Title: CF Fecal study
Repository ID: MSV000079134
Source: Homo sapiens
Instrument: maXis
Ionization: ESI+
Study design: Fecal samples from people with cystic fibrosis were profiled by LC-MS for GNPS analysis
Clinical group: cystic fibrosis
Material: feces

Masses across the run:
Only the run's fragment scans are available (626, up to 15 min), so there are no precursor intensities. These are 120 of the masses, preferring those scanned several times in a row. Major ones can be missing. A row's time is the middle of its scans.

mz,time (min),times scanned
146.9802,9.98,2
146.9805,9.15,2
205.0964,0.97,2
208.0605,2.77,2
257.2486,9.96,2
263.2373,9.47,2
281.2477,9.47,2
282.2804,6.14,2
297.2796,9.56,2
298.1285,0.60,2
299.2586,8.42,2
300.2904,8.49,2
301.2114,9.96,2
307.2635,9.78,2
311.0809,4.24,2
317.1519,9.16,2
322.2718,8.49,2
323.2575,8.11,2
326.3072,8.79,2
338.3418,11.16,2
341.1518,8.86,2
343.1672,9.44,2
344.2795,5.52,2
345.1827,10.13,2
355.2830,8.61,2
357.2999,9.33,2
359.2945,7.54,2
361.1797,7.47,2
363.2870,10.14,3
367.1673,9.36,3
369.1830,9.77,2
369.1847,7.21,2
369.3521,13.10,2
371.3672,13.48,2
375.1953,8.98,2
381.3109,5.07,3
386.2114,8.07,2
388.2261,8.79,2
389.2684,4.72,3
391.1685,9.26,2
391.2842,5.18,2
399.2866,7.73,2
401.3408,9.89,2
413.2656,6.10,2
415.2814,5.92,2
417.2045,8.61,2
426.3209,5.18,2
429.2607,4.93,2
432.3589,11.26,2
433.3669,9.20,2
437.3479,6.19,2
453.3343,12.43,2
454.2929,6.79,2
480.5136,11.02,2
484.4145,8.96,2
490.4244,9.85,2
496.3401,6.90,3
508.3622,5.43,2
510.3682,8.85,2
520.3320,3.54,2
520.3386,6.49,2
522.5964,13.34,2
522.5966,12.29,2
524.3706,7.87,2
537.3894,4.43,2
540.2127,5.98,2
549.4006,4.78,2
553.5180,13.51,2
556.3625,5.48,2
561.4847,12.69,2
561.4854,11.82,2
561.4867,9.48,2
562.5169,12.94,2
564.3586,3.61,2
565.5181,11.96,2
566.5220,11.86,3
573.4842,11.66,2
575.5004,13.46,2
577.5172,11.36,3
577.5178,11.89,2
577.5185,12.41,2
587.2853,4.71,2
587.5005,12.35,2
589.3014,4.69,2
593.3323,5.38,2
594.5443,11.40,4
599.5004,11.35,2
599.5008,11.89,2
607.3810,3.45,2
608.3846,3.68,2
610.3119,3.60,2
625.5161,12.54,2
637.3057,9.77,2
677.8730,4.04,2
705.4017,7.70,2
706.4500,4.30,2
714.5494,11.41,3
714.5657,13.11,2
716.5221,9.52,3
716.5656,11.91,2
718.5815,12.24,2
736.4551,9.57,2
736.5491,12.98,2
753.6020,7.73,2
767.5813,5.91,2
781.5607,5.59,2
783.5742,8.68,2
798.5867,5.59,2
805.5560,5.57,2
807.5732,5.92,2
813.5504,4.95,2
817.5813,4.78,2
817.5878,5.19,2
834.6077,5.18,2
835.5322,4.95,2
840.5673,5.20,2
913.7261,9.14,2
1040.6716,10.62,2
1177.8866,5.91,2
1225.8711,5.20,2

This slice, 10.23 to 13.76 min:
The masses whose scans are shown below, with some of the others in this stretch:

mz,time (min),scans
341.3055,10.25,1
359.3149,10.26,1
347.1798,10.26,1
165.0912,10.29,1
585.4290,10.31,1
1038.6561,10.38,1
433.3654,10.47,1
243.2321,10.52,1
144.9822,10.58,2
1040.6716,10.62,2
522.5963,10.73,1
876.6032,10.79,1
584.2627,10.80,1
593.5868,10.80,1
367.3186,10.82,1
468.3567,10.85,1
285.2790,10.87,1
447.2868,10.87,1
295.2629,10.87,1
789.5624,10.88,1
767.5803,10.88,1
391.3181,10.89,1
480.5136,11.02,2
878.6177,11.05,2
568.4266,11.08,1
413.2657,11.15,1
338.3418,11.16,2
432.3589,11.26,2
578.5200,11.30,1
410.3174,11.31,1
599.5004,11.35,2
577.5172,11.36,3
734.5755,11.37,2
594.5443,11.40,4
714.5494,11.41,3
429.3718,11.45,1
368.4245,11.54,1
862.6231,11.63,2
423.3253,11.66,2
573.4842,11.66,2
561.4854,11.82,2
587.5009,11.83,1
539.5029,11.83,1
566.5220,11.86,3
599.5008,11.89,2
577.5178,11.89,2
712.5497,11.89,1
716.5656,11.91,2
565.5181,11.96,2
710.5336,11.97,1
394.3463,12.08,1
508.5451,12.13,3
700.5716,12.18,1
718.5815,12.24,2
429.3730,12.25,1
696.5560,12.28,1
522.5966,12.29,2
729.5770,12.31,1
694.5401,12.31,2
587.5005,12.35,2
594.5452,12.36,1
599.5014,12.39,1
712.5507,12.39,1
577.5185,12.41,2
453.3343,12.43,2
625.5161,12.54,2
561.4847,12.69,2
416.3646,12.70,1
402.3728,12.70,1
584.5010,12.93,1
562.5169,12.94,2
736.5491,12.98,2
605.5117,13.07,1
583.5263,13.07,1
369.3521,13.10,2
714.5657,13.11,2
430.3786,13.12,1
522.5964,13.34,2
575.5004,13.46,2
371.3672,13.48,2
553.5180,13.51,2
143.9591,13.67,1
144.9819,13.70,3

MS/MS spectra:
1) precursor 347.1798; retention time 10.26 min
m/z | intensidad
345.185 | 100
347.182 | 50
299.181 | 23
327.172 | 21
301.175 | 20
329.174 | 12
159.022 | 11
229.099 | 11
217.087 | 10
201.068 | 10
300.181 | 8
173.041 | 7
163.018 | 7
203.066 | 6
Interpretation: Precursor loses HF to 327.172, CH2O2 to 301.175.

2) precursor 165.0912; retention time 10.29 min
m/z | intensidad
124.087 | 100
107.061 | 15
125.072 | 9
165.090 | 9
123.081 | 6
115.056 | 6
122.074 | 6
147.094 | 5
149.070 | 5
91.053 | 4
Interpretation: By mass alone: 124.087 C6H10N3+, 123.081 C8H11O+.

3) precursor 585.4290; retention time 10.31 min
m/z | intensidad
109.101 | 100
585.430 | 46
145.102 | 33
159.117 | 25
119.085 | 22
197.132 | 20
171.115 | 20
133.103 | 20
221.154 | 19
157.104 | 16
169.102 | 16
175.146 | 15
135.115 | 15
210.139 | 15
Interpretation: Likely formula C40H56O3 ([M+H]+, ion C40H57O3+).
Ranked candidates for C40H56O3 [M+H]+:
- Antheraxanthin, CC(C=CC=C(C)C=CC1=C(C)CC(O)CC1(C)C)=CC=CC=C(C)C=CC=C(C)C=CC12OC1(C)CC(O)CC2(C)C (0.24)
- capsanthin, CC(C=CC=C(C)C=CC(=O)C1(C)CC(O)CC1(C)C)=CC=CC=C(C)C=CC=C(C)C=CC1=C(C)CC(O)CC1(C)C (0.21)
- CC(=O)CCCC(C)(C)C(=O)C=CC(C)=CC=CC(C)=CC=CC=C(C)C=CC=C(C)C=CC12OC1(C)CCCC2(C)C (0.04)
- other (0.51)
Peak assignments:
- 109.101 = C8H13+
- 119.085 = C9H11+
- 145.102 = C11H13+
- 159.117 = C12H15+
- 169.102 = C13H13+
- 197.132 = C15H17+
- 210.139 = C16H18+•
- 221.154 = C14H21O2+
- 585.430 = C40H57O3+ (precursor)

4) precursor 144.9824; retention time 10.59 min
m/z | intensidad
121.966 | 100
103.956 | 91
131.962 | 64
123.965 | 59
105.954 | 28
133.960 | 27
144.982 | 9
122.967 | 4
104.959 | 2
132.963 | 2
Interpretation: Reads as inorganic or metal-containing ion.

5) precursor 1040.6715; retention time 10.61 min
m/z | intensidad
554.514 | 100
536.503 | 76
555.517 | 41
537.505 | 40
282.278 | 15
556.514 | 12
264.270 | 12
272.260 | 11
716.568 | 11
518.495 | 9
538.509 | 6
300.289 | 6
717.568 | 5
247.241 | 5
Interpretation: Tentative composition C52H98NO19+. Some main peaks are unassigned, so the spectrum may be mixed.

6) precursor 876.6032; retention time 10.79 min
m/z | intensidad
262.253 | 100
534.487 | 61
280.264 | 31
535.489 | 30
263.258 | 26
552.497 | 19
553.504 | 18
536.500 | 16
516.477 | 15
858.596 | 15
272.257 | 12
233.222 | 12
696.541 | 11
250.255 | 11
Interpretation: A weak lead: Hex2Cer 34:2;O3, C46H85NO14, [M+H]+.
Peak assignments:
- 262.253 = C18H32N+
- 272.257 = C16H34NO2+
- 280.264 = C18H34NO+
- 516.477 = C34H62NO2+
- 534.487 = C34H64NO3+
- 536.500 = C34H66NO3+
- 552.497 = C34H66NO4+
- 696.541 = C40H74NO8+
- 858.596 = C46H84NO13+

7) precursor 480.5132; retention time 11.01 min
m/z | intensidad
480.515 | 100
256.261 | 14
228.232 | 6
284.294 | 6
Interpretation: The ion is C32H66NO+.

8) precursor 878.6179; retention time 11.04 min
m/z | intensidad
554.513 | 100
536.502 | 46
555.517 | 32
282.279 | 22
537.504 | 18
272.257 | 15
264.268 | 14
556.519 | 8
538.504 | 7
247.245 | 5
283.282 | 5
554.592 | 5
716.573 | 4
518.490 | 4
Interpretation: A weak lead: Hex2Cer 34:1;O3, C46H87NO14, [M+H]+.
Peak assignments:
- 264.268 = C18H34N+
- 272.257 = C16H34NO2+
- 282.279 = C18H36NO+
- 536.502 = C34H66NO3+
- 554.513 = C34H68NO4+

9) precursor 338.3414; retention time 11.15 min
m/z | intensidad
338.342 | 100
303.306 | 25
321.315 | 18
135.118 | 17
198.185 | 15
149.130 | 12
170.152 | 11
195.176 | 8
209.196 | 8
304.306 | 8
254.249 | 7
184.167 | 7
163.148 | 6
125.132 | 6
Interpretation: A weak lead: FA 22:1 amide, C22H43NO, [M+H]+.

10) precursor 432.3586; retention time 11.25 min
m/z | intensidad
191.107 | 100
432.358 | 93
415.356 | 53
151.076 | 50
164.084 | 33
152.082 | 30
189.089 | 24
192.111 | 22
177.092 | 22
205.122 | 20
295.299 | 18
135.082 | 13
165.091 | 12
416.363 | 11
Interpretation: Candidate ion formulas, none certain: C26H46N3O2+ 0.75. Top candidate: [M+H]+ of C26H45N3O2. Under C26H46N3O2+: fragment formulas: 295.299 C20H39O+, 205.122 C13H17O2+, 191.107 C12H15O2+, 165.091 C10H13O2+, 152.082 C7H10N3O+, 151.076 C9H11O2+.

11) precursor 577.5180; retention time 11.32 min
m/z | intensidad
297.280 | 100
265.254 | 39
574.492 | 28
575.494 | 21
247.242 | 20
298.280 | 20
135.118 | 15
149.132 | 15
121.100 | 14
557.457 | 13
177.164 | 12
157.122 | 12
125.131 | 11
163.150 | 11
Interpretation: Tentative composition C37H69O4+. This ion alone may not settle the call.
Peak assignments:
- 135.118 = C10H15+
- 149.132 = C11H17+
- 157.122 = C9H17O2+
- 177.164 = C13H21+
- 247.242 = C18H31+
- 265.254 = C18H33O+
- 297.280 = C19H37O2+

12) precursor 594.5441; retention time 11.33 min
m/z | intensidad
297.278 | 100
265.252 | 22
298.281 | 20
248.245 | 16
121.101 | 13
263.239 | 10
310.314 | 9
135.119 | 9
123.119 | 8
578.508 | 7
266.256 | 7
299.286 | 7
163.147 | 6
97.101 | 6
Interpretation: Likely formula C37H68O4 ([M+NH4]+, ion C37H72NO4+). This ion alone may not settle the call.
Peak assignments:
- 97.101 = C7H13+
- 121.101 = C9H13+
- 163.147 = C12H19+
- 265.252 = C18H33O+
- 297.278 = C19H37O2+

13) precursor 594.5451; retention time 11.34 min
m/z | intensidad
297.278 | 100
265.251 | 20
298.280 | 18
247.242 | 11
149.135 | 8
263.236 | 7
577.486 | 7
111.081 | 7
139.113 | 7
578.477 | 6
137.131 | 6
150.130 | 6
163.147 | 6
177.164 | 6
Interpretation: Likely formula C37H68O4 ([M+NH4]+, ion C37H72NO4+). This ion alone may not settle the call.
Peak assignments:
- 111.081 = C7H11O+
- 163.147 = C12H19+
- 177.164 = C13H21+
- 247.242 = C18H31+
- 263.236 = C18H31O+
- 297.278 = C19H37O2+

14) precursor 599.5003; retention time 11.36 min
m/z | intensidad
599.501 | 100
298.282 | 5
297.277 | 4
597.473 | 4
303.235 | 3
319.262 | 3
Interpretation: Elutes with scan 12, and together they fit one molecule, C37H68O4, as [M+NH4]+ there and [M+Na]+ here. Going by this scan only: Tentative composition C39H67O4+. A better scan would help confirm this.

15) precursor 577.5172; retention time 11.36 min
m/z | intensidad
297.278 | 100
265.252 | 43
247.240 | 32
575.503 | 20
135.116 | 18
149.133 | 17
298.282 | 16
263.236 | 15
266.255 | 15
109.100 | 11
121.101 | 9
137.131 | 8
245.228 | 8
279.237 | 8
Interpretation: Elutes with scan 12, and together they fit one molecule, C37H68O4, as [M+NH4]+ there and [M+H]+ here. So this ion is probably C37H69O4+.
Peak assignments:
- 121.101 = C9H13+
- 135.116 = C10H15+
- 263.236 = C18H31O+
- 265.252 = C18H33O+
- 297.278 = C19H37O2+

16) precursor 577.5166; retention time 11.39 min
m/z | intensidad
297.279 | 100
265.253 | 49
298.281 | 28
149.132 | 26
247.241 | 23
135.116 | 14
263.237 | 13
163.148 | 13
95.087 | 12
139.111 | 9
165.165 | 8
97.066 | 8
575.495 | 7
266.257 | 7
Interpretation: Comes out with scan 12, and together they fit one molecule, C37H68O4, as [M+NH4]+ there and [M+H]+ here. That would make the ion C37H69O4+.
Peak assignments:
- 135.116 = C10H15+
- 139.111 = C9H15O+
- 149.132 = C11H17+
- 163.148 = C12H19+
- 247.241 = C18H31+
- 263.237 = C18H31O+
- 265.253 = C18H33O+
- 297.279 = C19H37O2+

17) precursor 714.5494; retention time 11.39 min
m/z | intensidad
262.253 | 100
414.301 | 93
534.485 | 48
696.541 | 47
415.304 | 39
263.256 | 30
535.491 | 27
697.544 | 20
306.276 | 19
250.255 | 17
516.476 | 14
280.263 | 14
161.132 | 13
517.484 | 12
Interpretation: A weak lead: HexCer 34:2;O3, C40H75NO9, [M+H]+.
Peak assignments:
- 161.132 = C12H17+
- 262.253 = C18H32N+
- 280.263 = C18H34NO+
- 516.476 = C34H62NO2+
- 517.484 = C31H65O5+
- 534.485 = C34H64NO3+
- 696.541 = C40H74NO8+

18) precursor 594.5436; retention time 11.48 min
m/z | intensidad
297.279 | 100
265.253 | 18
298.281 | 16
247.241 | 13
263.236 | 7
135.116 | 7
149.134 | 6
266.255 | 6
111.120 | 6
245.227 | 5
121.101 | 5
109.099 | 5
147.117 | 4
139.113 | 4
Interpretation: Likely formula C37H68O4 ([M+NH4]+, ion C37H72NO4+).
Ranked candidates for C37H68O4 [M+NH4]+:
- methyl (Z,12R)-12-[(Z)-octadec-9-enoyl]oxyoctadec-9-enoate, CCCCCCCCC=CCCCCCCCC(=O)OC(CC=CCCCCCCCC(=O)OC)CCCCCC (0.25)
- 9-[(9Z,12Z)-octadeca-9,12-dienoyl]oxynonadecanoic acid, CCCCCC=CCC=CCCCCCCCC(=O)OC(CCCCCCCCCC)CCCCCCCC(=O)O (0.08)
- other (0.67)
Peak assignments:
- 121.101 = C9H13+
- 135.116 = C10H15+
- 147.117 = C11H15+
- 245.227 = C18H29+
- 247.241 = C18H31+
- 263.236 = C18H31O+
- 265.253 = C18H33O+
- 297.279 = C19H37O2+

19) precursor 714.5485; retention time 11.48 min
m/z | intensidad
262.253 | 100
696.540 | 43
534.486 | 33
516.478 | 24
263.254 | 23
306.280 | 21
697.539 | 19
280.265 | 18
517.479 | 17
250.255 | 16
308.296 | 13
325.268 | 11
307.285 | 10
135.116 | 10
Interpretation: A weak lead: HexCer 34:2;O3, C40H75NO9, [M+H]+.
Peak assignments:
- 262.253 = C18H32N+
- 306.280 = C20H36NO+
- 308.296 = C20H38NO+
- 516.478 = C34H62NO2+
- 534.486 = C34H64NO3+
- 696.540 = C40H74NO8+

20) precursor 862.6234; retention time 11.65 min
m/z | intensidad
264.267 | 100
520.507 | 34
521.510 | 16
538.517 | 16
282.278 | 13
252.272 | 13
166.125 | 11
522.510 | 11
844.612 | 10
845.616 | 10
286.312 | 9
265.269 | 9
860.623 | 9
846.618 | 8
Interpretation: A weak lead: Hex2Cer 34:1;O2, C46H87NO13, [M+H]+.
Peak assignments:
- 264.267 = C18H34N+
- 282.278 = C18H36NO+
- 520.507 = C34H66NO2+
- 538.517 = C34H68NO3+
- 844.612 = C46H86NO12+

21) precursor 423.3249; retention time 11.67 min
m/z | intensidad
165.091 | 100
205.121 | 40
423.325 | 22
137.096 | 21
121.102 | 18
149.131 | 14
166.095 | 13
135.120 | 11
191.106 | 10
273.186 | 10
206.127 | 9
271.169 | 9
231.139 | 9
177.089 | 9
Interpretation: Likely formula C29H42O2 ([M+H]+, ion C29H43O2+). A better scan would help confirm this.
Ranked candidates:
- CC(C)=CCCC(C)=CC=CC(C)=CCCC1(C)CCc2c(C)c(O)c(C)c(C)c2O1 as [M+H]+ (0.15)
- Vatiquinone, CC(C)=CCCC(C)=CCCC(C)=CCCC(C)(O)CCC1=C(C)C(=O)C(C)=C(C)C1=O as [M+H-H2O]+ (0.14)
- other (0.71)
Peak assignments:
- 137.096 = C9H13O+
- 165.091 = C10H13O2+
- 191.106 = C12H15O2+
- 205.121 = C13H17O2+
- 271.169 = C18H23O2+
- 423.325 = C29H43O2+ (precursor)

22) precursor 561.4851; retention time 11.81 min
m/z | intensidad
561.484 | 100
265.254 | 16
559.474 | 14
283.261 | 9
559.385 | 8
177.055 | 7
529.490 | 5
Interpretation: The ion is C34H66NaO4+. This ion alone may not settle the call.

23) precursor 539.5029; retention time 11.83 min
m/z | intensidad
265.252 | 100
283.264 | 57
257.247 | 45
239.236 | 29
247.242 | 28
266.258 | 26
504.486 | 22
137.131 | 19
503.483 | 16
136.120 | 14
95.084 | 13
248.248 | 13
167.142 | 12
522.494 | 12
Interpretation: The ion is C34H67O4+. Class: Fatty Acyls.
Peak assignments:
- 239.236 = C16H31O+
- 247.242 = C18H31+
- 257.247 = C16H33O2+
- 265.252 = C18H33O+
- 283.264 = C18H35O2+
- 503.483 = C34H63O2+

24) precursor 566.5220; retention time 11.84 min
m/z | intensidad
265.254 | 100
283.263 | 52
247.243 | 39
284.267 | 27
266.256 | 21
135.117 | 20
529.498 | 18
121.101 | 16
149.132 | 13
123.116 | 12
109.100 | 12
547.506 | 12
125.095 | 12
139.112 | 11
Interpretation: Tentative composition C36H69O4+. The selected precursor is its M+1 isotope peak.

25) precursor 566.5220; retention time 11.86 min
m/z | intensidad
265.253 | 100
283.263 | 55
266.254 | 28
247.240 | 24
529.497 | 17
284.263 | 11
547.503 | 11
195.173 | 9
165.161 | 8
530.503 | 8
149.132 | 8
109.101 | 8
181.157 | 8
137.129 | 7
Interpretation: Tentative composition C36H69O4+. The selected precursor is its M+1 isotope peak.

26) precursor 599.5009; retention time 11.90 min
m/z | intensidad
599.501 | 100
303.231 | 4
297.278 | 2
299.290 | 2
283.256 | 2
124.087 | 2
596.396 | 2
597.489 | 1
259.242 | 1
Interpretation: Likely formula C37H68O4 ([M+Na]+, ion C37H68NaO4+). A better scan would help confirm this.
Ranked candidates for C37H68O4 [M+Na]+:
- CCCCCC=CCC=CCCCCCCCC(=O)OC(C)COC(=O)CCCCCCCCCCCCCCC (0.11)
- [(Z)-octadec-9-enoyl]oxymethyl (Z)-octadec-9-enoate, CCCCCCCCC=CCCCCCCCC(=O)OCOC(=O)CCCCCCCC=CCCCCCCCC (0.03)
- 3-hexadecanoyloxypropyl (9Z,12Z)-octadeca-9,12-dienoate, CCCCCC=CCC=CCCCCCCCC(=O)OCCCOC(=O)CCCCCCCCCCCCCCC (0.03)
- other (0.83)
Peak assignments:
- 259.242 = C19H31+
- 297.278 = C19H37O2+
- 303.231 = C20H31O2+
- 599.501 = C37H68NaO4+ (precursor)

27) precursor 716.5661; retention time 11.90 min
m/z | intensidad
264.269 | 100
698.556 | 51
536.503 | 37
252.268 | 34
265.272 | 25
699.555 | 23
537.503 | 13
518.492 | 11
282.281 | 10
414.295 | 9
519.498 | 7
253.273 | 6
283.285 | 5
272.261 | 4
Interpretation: [M+H]+ of C40H77NO9. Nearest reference: HexCer 34:1;O3; the fit is partial.
Peak assignments:
- 252.268 = C17H34N+
- 264.269 = C18H34N+
- 518.492 = C34H64NO2+
- 536.503 = C34H66NO3+
- 698.556 = C40H76NO8+

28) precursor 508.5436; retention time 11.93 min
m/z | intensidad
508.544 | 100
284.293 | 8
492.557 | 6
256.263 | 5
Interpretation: Tentative composition C34H70NO+.

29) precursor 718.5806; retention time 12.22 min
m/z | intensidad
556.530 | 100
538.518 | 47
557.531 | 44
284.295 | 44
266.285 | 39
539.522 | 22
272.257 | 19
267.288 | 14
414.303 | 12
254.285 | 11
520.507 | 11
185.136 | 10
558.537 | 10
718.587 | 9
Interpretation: A weak lead: HexCer 34:0;O3, C40H79NO9, [M+H]+.
Peak assignments:
- 254.285 = C17H36N+
- 266.285 = C18H36N+
- 272.257 = C16H34NO2+
- 284.295 = C18H38NO+
- 520.507 = C34H66NO2+
- 538.518 = C34H68NO3+
- 556.530 = C34H70NO4+
- 718.587 = C40H80NO9+ (precursor)

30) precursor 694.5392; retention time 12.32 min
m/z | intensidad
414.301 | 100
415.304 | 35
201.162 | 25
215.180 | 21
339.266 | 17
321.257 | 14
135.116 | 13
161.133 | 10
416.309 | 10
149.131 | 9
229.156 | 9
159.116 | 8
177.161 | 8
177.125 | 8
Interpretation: [M+H-H2O]+ of C44H73NO6; a weak lead is CCCCCC=CCC=CCCCCCCCC(=O)OC1CCC2(C)C(CCC3C2CC(O)C2(C)C(C(C)CCC(=O)NCC(=O)O)CCC32)C1 or something close to it.
Peak assignments:
- 135.116 = C10H15+
- 161.133 = C12H17+
- 215.180 = C16H23+
- 321.257 = C24H33+
- 339.266 = C24H35O+
- 414.301 = C26H40NO3+

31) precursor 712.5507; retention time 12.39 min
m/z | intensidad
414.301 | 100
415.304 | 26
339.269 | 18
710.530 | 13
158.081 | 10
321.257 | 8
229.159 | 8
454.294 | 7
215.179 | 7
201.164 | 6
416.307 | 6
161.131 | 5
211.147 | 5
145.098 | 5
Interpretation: Elutes with scan 30, and the two masses fit one molecule, C44H73NO6, as [M+H-H2O]+ there and [M+H]+ here. So this ion is probably C44H74NO6+.
Ranked candidates for C44H73NO6 [M+H]+:
- CCCCCC=CCC=CCCCCCCCC(=O)OC1CCC2(C)C(CCC3C2CC(O)C2(C)C(C(C)CCC(=O)NCC(=O)O)CCC32)C1 (0.58)
- other (0.42)
Peak assignments:
- 158.081 = C7H12NO3+
- 161.131 = C12H17+
- 201.164 = C15H21+
- 211.147 = C16H19+
- 215.179 = C16H23+
- 229.159 = C16H21O+
- 321.257 = C24H33+
- 339.269 = C24H35O+
- 414.301 = C26H40NO3+
- 454.294 = C28H40NO4+

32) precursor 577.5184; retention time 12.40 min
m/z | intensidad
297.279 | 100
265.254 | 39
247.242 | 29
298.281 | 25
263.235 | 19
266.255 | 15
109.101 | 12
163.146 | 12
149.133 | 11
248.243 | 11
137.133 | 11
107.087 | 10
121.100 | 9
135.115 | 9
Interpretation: The ion is C37H69O4+. Class: Fatty Acyls. A better scan would help confirm this.
Peak assignments:
- 109.101 = C8H13+
- 121.100 = C9H13+
- 137.133 = C10H17+
- 149.133 = C11H17+
- 247.242 = C18H31+
- 263.235 = C18H31O+
- 297.279 = C19H37O2+

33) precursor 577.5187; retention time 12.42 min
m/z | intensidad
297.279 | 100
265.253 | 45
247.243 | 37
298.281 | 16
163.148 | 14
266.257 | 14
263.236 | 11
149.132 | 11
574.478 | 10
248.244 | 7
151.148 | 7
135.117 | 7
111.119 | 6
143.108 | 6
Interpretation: The ion is C37H69O4+. A better scan would help confirm this.
Peak assignments:
- 135.117 = C10H15+
- 149.132 = C11H17+
- 151.148 = C11H19+
- 163.148 = C12H19+
- 263.236 = C18H31O+
- 265.253 = C18H33O+
- 297.279 = C19H37O2+

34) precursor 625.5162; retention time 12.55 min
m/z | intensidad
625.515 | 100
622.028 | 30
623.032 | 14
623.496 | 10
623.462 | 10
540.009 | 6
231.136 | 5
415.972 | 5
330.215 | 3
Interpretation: Tentative composition C39H70NaO4+. This ion alone may not settle the call.

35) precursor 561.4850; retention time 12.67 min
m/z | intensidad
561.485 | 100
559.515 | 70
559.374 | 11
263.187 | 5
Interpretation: The ion is C34H66NaO4+. This ion alone may not settle the call.

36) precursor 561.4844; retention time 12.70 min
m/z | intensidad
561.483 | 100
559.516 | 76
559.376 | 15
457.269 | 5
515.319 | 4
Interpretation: The ion is C34H66NaO4+. This ion alone may not settle the call.

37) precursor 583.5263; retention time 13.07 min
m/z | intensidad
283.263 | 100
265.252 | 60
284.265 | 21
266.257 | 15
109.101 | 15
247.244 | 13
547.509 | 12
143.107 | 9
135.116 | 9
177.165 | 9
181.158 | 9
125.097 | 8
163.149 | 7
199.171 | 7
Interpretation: Likely formula C36H70O5 ([M+H]+, ion C36H71O5+).
Ranked candidates for C36H70O5 [M+H]+:
- 12-(12-hydroxyoctadecanoyloxy)octadecanoic acid, CCCCCCC(O)CCCCCCCCCCC(=O)OC(CCCCCC)CCCCCCCCCCC(=O)O (0.13)
- 12-(7-hydroxyoctadecanoyloxy)octadecanoic acid, CCCCCCCCCCCC(O)CCCCCC(=O)OC(CCCCCC)CCCCCCCCCCC(=O)O (0.06)
- other (0.81)
Peak assignments:
- 109.101 = C8H13+
- 135.116 = C10H15+
- 143.107 = C8H15O2+
- 181.158 = C12H21O+
- 265.252 = C18H33O+
- 283.263 = C18H35O2+
- 547.509 = C36H67O3+

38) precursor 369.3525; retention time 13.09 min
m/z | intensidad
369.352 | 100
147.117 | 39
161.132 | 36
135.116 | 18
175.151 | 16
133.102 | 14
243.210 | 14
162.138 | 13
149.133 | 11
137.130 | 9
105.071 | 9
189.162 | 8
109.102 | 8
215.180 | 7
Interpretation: The ion is C27H45+. A better scan would help confirm this.
Peak assignments:
- 109.102 = C8H13+
- 147.117 = C11H15+
- 149.133 = C11H17+
- 161.132 = C12H17+
- 243.210 = C18H27+
- 369.352 = C27H45+ (precursor)

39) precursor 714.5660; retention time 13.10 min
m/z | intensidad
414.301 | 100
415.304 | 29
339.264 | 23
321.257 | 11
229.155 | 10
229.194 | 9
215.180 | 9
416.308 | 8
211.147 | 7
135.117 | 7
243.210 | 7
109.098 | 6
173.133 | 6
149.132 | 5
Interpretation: Likely formula C44H75NO6 ([M+H]+, ion C44H76NO6+).
Ranked candidates for C44H75NO6 [M+H]+:
- CCCCCCCCC=CCCCCCCCC(=O)OC1CCC2(C)C(CCC3C2CC(O)C2(C)C(C(C)CCC(=O)NCC(=O)O)CCC32)C1 (in silico) (0.14)
- other (0.86)
Peak assignments:
- 135.117 = C10H15+
- 149.132 = C11H17+
- 211.147 = C16H19+
- 215.180 = C16H23+
- 229.194 = C17H25+
- 243.210 = C18H27+
- 321.257 = C24H33+
- 414.301 = C26H40NO3+

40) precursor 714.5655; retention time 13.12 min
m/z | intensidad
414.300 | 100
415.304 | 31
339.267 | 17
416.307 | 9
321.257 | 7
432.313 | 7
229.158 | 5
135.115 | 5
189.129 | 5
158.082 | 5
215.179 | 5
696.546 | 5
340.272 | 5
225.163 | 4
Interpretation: Likely formula C44H75NO6 ([M+H]+, ion C44H76NO6+).
Ranked candidates for C44H75NO6 [M+H]+:
- CCCCCCCCC=CCCCCCCCC(=O)OC1CCC2(C)C(CCC3C2CC(O)C2(C)C(C(C)CCC(=O)NCC(=O)O)CCC32)C1 (in silico) (0.10)
- CCCCCCCCC=CCCCCCCCC(=O)OC1CC2C(CCC3CC(O)CCC32C)C2CCC(C(C)CCC(=O)NCC(=O)O)C12C (in silico) (0.03)
- other (0.87)
Peak assignments:
- 215.179 = C16H23+
- 225.163 = C17H21+
- 229.158 = C16H21O+
- 321.257 = C24H33+
- 339.267 = C24H35O+
- 414.300 = C26H40NO3+

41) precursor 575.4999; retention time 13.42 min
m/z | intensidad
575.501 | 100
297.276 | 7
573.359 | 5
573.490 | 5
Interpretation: Tentative composition C35H68NaO4+. A better scan would help confirm this.

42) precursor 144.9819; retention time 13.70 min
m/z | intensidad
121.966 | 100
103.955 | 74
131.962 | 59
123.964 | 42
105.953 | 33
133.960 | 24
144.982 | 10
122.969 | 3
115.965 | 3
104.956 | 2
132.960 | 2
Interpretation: Reads as inorganic or metal-containing ion.

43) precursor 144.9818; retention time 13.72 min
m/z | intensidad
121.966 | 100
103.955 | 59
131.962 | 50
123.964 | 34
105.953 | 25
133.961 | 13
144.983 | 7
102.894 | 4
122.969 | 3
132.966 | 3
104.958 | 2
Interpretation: Reads as inorganic or metal-containing ion.

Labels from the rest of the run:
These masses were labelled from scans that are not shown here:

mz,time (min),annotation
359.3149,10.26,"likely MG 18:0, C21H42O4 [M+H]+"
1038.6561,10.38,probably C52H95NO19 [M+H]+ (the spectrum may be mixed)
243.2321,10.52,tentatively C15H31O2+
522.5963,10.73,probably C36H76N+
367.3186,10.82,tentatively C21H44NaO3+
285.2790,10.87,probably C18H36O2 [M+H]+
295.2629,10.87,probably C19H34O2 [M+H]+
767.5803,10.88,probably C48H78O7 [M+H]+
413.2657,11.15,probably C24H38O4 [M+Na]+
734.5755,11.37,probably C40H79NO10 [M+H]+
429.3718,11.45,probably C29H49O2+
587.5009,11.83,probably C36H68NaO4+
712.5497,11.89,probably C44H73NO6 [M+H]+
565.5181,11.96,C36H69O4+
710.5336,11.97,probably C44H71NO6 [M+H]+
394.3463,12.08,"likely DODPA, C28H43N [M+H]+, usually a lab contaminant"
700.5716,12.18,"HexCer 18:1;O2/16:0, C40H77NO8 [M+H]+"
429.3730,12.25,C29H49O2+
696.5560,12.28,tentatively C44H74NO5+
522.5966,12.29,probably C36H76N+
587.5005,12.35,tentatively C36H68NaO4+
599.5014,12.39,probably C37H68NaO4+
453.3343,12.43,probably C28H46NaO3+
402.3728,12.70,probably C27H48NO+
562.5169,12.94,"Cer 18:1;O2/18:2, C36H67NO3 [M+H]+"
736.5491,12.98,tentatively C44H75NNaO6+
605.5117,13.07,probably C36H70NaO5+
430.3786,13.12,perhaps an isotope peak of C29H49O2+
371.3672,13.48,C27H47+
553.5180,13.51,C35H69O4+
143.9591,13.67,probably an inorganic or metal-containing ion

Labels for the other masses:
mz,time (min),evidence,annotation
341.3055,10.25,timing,probably [M+H-H2O]+ of the molecule that gives 359.3149 (likely MG 18:0)
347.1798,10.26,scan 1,unassigned
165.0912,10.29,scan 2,unassigned
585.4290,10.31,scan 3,probably C40H56O3 [M+H]+
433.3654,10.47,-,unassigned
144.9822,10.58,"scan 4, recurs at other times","probably an inorganic or metal-containing ion (perhaps background, or a peak's tail)"
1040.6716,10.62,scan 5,tentatively C52H98NO19+ (the spectrum may be mixed)
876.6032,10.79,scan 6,"tentatively Hex2Cer 34:2;O3, C46H85NO14 [M+H]+"
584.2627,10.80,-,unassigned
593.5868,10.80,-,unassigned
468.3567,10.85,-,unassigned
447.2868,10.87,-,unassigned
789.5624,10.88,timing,probably [M+Na]+ of the molecule that gives 767.5803 (C48H78O7)
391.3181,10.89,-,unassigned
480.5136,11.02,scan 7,probably C32H66NO+
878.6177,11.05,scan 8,"tentatively Hex2Cer 34:1;O3, C46H87NO14 [M+H]+"
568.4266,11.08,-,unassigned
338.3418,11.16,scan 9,"tentatively FA 22:1 amide, C22H43NO [M+H]+, usually a lab contaminant"
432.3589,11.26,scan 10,unassigned
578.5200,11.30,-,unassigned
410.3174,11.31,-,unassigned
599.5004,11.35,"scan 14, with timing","tentatively C39H67O4+, though it may just be [M+Na]+ of the molecule that gives 594.5443 (C37H68O4)"
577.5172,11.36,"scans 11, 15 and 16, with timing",probably [M+H]+ of the molecule that gives 594.5443 (C37H68O4)
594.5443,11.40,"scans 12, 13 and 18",probably C37H68O4 [M+NH4]+
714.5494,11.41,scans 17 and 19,"tentatively HexCer 34:2;O3, C40H75NO9 [M+H]+"
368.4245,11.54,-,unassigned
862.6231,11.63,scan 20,"tentatively Hex2Cer 34:1;O2, C46H87NO13 [M+H]+"
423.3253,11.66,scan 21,probably C29H42O2 [M+H]+
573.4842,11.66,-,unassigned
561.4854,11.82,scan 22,probably C34H66NaO4+
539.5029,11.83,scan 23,C34H67O4+
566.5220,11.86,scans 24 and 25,perhaps an isotope peak of C36H69O4+
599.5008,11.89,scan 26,probably C37H68O4 [M+Na]+
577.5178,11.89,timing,probably [M+H]+ of the molecule that gives 599.5008 (C37H68O4)
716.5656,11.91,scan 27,"tentatively HexCer 34:1;O3 or an isomer, C40H77NO9 [M+H]+"
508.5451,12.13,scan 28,tentatively C34H70NO+
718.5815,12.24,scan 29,"tentatively HexCer 34:0;O3, C40H79NO9 [M+H]+"
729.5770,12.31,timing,probably [M+NH4]+ of the molecule that gives 694.5401 (C44H73NO6)
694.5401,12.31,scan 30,"tentatively CCCCCC=CCC=CCCCCCCCC(=O)OC1CCC2(C)C(CCC3C2CC(O)C2(C)C(C(C)CCC(=O)NCC(=O)O)CCC32)C1 or an isomer, C44H73NO6 [M+H-H2O]+"
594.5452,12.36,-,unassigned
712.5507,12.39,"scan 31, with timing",probably [M+H]+ of the molecule that gives 694.5401 (C44H73NO6)
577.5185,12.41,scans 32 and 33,probably C37H69O4+
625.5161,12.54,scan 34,tentatively C39H70NaO4+
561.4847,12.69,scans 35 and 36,probably C34H66NaO4+
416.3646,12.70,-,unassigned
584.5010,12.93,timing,probably [M+Na]+ of the molecule that gives 562.5169 (Cer 18:1;O2/18:2)
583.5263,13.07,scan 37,probably C36H70O5 [M+H]+
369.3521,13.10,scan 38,probably C27H45+
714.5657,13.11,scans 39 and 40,probably C44H75NO6 [M+H]+
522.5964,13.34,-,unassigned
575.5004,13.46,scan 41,tentatively C35H68NaO4+
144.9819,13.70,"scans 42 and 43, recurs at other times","probably an inorganic or metal-containing ion (perhaps background, or a peak's tail)"

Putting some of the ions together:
- At 10.26 min, 2 masses probably come from one molecule, likely MG 18:0 (C21H42O4): 359.3149 [M+H]+ and 341.3055 [M+H-H2O]+.
- At 10.88 min, 2 masses probably come from one molecule, C48H78O7: 767.5803 [M+H]+ and 789.5624 [M+Na]+.
- At 11.40 min, 2 masses probably come from one molecule, C37H68O4: 594.5443 [M+NH4]+ and 577.5172 [M+H]+.
- At 11.89 min, 2 masses probably come from one molecule, C37H68O4: 599.5008 [M+Na]+ and 577.5178 [M+H]+.
- At 12.31 min, 3 masses probably come from one molecule, tentatively CCCCCC=CCC=CCCCCCCCC(=O)OC1CCC2(C)C(CCC3C2CC(O)C2(C)C(C(C)CCC(=O)NCC(=O)O)CCC32)C1 or an isomer (C44H73NO6): 694.5401 [M+H-H2O]+, 712.5507 [M+H]+ and 729.5770 [M+NH4]+.
- At 12.94 min, 2 masses probably come from one molecule, Cer 18:1;O2/18:2 (C36H67NO3): 562.5169 [M+H]+ and 584.5010 [M+Na]+.